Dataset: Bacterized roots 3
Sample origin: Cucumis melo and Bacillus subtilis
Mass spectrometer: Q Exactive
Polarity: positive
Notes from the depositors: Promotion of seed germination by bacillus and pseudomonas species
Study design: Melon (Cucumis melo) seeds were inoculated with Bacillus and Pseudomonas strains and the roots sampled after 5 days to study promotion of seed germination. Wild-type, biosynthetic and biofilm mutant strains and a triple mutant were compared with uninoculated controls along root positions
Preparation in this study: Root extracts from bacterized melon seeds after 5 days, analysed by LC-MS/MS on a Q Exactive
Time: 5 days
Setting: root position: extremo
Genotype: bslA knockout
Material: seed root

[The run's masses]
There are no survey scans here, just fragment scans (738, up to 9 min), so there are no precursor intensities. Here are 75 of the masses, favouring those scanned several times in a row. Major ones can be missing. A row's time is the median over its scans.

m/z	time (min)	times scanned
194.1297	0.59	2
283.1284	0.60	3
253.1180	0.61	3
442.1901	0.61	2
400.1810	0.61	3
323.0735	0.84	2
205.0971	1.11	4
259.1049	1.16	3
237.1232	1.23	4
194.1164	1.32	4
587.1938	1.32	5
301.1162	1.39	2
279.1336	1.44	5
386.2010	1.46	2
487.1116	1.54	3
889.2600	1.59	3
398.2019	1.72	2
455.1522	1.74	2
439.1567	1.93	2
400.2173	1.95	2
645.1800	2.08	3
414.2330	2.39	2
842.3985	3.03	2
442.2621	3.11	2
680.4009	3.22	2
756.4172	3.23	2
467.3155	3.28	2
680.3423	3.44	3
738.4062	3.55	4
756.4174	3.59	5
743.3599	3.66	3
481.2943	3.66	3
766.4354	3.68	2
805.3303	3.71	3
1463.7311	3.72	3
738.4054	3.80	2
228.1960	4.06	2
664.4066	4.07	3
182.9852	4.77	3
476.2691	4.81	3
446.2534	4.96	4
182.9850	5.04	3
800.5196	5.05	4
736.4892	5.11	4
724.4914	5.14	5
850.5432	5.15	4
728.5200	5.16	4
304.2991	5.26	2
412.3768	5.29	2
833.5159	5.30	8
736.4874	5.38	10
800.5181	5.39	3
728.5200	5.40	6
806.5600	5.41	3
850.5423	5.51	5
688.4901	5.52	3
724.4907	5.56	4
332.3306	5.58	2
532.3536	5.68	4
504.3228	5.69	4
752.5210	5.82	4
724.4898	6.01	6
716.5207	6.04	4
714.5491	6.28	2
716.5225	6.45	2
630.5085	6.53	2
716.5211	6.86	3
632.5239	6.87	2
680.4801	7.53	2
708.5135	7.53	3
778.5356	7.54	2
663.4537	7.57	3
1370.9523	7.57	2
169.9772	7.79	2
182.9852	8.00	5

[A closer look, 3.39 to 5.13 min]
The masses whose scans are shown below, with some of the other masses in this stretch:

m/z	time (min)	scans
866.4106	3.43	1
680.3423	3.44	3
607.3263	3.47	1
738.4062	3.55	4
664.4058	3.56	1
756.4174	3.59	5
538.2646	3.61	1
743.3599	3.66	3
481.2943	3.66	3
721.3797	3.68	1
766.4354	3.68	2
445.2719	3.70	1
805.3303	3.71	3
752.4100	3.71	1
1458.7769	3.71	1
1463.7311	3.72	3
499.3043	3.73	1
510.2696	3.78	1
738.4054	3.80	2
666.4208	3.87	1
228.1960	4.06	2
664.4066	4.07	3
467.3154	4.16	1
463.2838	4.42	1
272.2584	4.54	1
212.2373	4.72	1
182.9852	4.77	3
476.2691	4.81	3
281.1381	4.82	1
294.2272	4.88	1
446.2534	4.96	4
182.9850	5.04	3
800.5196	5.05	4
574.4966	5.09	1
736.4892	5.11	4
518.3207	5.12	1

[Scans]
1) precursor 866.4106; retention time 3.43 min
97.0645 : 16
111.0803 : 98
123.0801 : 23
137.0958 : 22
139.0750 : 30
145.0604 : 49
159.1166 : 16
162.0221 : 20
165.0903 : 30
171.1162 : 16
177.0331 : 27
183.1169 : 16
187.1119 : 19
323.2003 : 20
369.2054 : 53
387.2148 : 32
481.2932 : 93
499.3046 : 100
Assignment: Peaks explained: 145.0604 C5H9N2O3+, 111.0803 C7H11O+. Tentative composition C42H64N3O14S+.
Possible structures for C42H63N3O14S [M+H]+ (probability): CC(=O)OC(C)(C)C(CC(=O)C(C)(O)C1C(O)CC2(C)C3CC=C4C(CC(O)C(=O)C4(C)C)C3(C)C(=O)CC12C)SCC(NC(=O)CCC(N)C(=O)O)C(=O)NCC(=O)O (in silico) (0.15) | not listed (0.85)

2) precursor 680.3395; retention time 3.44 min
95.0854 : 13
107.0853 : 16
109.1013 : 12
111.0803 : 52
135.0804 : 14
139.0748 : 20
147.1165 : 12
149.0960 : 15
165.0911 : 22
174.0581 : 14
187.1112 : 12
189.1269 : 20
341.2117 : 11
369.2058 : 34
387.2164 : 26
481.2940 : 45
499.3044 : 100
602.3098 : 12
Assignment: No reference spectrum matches. No formula scored well. Fragments with one fitting formula: 149.0960 C10H13O+, 135.0804 C9H11O+, 109.1013 C8H13+, 107.0853 C8H11+, 95.0854 C7H11+.

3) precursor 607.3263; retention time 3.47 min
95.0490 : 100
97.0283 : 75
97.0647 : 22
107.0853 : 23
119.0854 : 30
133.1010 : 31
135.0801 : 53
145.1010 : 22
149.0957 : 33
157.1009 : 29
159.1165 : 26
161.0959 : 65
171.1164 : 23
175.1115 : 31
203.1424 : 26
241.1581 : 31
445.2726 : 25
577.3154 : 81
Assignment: Tentative composition C36H47O8+. This ion alone may not settle the call.

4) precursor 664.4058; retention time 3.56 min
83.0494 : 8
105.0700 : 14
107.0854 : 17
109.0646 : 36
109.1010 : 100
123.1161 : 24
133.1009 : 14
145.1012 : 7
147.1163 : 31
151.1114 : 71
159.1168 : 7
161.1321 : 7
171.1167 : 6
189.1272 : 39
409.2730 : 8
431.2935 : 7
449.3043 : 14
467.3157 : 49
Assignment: Assigned product ions: 467.3157 C30H43O4+, 189.1272 C13H17O+, 151.1114 C10H15O+, 147.1163 C11H15+, 109.1010 C8H13+, 109.0646 C7H9O+. C36H58NO10+; most likely C36H54O10 as [M+NH4]+. No structure assigned.

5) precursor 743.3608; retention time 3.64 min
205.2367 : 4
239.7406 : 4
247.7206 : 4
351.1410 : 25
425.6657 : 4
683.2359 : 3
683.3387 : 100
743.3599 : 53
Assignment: Likely Cucurbitacin B 2-O-beta-D-glucoside, CC(=O)OC(C)(C)C=CC(=O)C(C)(O)C1C(O)CC2(C)C3CC=C4C(CC(OC5OC(CO)C(O)C(O)C5O)C(=O)C4(C)C)C3(C)C(=O)CC12C or a close isomer (C38H56O13, [M+Na]+). Class: Steroids and steroid derivatives.
Possible structures for C38H56O13 [M+Na]+ (probability): Cucurbitacin B 2-O-beta-D-glucoside, CC(=O)OC(C)(C)C=CC(=O)C(C)(O)C1C(O)CC2(C)C3CC=C4C(CC(OC5OC(CO)C(O)C(O)C5O)C(=O)C4(C)C)C3(C)C(=O)CC12C (0.39) | CC(=O)OC(C)(C)C=CC(=O)C(C)(O)C1C(O)CC2(C)C3CC=C4C(CC5OC6OC(CO)C(O)C(O)C6OC5(O)C4(C)C)C3(C)C(=O)CC12C (0.06) | not listed (0.55)

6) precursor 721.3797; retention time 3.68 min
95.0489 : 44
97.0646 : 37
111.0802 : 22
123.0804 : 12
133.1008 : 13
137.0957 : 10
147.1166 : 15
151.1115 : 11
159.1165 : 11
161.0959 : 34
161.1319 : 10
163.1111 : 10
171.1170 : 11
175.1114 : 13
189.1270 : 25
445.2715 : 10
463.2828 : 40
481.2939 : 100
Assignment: Appears at about the same time as scan 5, and together they fit one molecule, C38H56O13, as [M+Na]+ there and [M+H]+ here. Assigned product ions: 481.2939 C30H41O5+, 463.2828 C30H39O4+, 97.0646 C6H9O+, 95.0489 C6H7O+. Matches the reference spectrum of Cucurbitacin B 2-O-beta-D-glucoside. Formula C38H56O13, ion [M+H]+, structure CC(=O)OC(C)(C)C=CC(=O)C(C)(O)C1C(O)CC2(C)C3CC=C4C(CC(OC5OC(CO)C(O)C(O)C5O)C(=O)C4(C)C)C3(C)C(=O)CC12C. Stereochemistry is not determined. Class: Lipids and lipid-like molecules > Steroids and steroid derivatives.

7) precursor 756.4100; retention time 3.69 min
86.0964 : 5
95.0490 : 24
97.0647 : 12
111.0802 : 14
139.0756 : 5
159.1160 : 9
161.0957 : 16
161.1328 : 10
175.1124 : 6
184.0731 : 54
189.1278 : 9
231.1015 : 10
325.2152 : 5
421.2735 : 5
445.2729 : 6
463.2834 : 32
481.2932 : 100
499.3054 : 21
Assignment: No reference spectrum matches. Tentative formulas, best first: C45H58NO9+ 0.31. Fragments with one fitting formula: 161.1328 C12H17+, 159.1160 C12H15+, 97.0647 C6H9O+, 86.0964 C5H12N+.

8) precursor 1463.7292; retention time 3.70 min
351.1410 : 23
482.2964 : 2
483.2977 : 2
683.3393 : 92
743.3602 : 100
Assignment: Elutes with scan 5, and the two masses fit one molecule, C38H56O13, as [M+Na]+ there and [2M+Na]+ here. So this ion is probably C76H112NaO26+.

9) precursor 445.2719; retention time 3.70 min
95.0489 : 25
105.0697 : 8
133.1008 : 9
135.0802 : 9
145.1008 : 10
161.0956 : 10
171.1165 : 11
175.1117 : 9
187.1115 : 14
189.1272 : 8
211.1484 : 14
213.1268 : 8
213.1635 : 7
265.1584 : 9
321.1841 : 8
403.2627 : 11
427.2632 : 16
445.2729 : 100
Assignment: Tentative composition C30H37O3+. A better scan would help confirm this.

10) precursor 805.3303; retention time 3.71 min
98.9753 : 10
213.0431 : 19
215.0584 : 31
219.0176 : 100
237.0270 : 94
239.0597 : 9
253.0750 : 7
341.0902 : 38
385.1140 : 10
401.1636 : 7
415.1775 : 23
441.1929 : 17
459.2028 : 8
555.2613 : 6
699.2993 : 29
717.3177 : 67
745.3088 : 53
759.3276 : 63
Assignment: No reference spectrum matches. No formula scored well. Precursor loses CH2O2 to 759.3276, C2H4O2 to 745.3088.

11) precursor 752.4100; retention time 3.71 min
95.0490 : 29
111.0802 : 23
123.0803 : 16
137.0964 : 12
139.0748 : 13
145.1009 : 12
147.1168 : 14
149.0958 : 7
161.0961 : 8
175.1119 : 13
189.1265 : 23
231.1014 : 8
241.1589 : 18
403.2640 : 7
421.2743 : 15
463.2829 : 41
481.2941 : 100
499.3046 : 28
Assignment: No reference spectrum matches. No formula scored well. Fragments with one fitting formula: 147.1168 C11H15+, 145.1009 C11H13+, 137.0964 C9H13O+.

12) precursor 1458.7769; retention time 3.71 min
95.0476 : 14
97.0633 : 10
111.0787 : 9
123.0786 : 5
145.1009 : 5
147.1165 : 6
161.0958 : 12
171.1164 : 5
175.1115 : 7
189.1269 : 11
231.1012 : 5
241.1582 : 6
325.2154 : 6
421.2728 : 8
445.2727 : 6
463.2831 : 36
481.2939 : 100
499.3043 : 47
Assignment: [2M+NH4]+ of C38H56O13; a weak lead is Cucurbitacin B 2-O-beta-D-glucoside, CC(=O)OC(C)(C)C=CC(=O)C(C)(O)C1C(O)CC2(C)C3CC=C4C(CC(OC5OC(CO)C(O)C(O)C5O)C(=O)C4(C)C)C3(C)C(=O)CC12C or something close to it. Class: Steroids and steroid derivatives. This ion alone may not settle the call.

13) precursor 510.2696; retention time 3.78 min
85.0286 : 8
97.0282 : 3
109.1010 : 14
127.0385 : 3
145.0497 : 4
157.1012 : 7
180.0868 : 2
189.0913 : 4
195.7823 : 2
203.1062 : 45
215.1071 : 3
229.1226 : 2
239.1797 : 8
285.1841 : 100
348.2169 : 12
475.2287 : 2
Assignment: Assigned ions: 285.1841 C19H25O2+, 203.1062 C13H15O2+. C26H40NO9+; most likely C26H36O9 as [M+NH4]+. No structure assigned. Class: Prenol lipids.
Possible structures for C26H36O9 [M+NH4]+ (probability): CC(C(=O)O)c1ccc2c(c1)CCC1C(C)(C(=O)OC3OC(CO)C(O)C(O)C3O)CCCC21C (in silico) (0.19) | not listed (0.81)

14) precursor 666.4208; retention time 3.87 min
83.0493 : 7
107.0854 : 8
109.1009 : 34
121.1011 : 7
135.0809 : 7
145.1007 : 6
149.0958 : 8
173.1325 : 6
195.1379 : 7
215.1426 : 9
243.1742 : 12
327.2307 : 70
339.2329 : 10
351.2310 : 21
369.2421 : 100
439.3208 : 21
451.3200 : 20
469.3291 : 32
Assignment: Assigned ions: 469.3291 C30H45O4+, 439.3208 C29H43O3+, 369.2421 C24H33O3+, 351.2310 C24H31O2+, 327.2307 C22H31O2+, 109.1009 C8H13+. C36H60NO10+; most likely C36H56O10 as [M+NH4]+. No structure assigned.

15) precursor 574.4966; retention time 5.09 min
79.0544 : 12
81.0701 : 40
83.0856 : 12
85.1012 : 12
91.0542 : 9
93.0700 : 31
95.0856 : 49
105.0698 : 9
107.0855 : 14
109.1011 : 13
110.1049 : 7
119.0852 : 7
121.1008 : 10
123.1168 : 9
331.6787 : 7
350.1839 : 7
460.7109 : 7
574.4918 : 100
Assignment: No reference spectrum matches. Tentative formulas, best first: C40H64NO+ 0.56. Assuming C40H64NO+: peaks explained: 109.1011 C8H13+, 107.0855 C8H11+, 95.0856 C7H11+, 93.0700 C7H9+, 83.0856 C6H11+, 81.0701 C6H9+.

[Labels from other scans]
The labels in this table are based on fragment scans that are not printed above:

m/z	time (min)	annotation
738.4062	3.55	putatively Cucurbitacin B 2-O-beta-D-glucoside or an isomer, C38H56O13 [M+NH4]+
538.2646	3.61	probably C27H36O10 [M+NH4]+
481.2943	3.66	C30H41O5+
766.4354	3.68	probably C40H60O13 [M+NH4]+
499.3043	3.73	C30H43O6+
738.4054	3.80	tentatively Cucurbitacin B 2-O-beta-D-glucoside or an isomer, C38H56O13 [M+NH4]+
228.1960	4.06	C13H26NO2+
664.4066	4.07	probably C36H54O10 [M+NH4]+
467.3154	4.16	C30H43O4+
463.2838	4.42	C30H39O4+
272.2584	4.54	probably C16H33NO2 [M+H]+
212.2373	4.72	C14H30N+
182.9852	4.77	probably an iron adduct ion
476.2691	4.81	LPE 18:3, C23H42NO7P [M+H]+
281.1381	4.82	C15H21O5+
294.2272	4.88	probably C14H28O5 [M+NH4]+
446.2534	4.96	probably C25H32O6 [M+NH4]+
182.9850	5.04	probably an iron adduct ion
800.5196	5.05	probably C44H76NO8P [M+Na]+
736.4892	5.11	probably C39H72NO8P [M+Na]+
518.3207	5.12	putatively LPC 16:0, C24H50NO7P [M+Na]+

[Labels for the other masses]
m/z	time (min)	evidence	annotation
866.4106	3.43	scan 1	tentatively C42H64N3O14S+
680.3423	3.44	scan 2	no label
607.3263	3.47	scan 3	tentatively C36H47O8+
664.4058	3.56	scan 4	probably C36H54O10 [M+NH4]+
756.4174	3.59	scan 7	no label
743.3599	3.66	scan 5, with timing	probably [M+Na]+ of the molecule that gives 721.3797 (putatively Cucurbitacin B 2-O-beta-D-glucoside or an isomer)
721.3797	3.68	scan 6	putatively Cucurbitacin B 2-O-beta-D-glucoside or an isomer, C38H56O13 [M+H]+
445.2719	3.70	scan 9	tentatively C30H37O3+
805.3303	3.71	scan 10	no label
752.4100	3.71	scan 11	no label
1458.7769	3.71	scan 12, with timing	probably [2M+NH4]+ of the molecule that gives 721.3797 (putatively Cucurbitacin B 2-O-beta-D-glucoside or an isomer)
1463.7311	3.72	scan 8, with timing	probably [2M+Na]+ of the molecule that gives 721.3797 (putatively Cucurbitacin B 2-O-beta-D-glucoside or an isomer)
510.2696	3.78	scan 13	probably C26H36O9 [M+NH4]+
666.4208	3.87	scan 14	probably C36H56O10 [M+NH4]+
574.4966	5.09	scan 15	no label

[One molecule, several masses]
- At 3.68 min, 4 masses probably come from one molecule, putatively Cucurbitacin B 2-O-beta-D-glucoside or an isomer (C38H56O13): 721.3797 [M+H]+, 743.3599 [M+Na]+, 1463.7311 [2M+Na]+ and 1458.7769 [2M+NH4]+.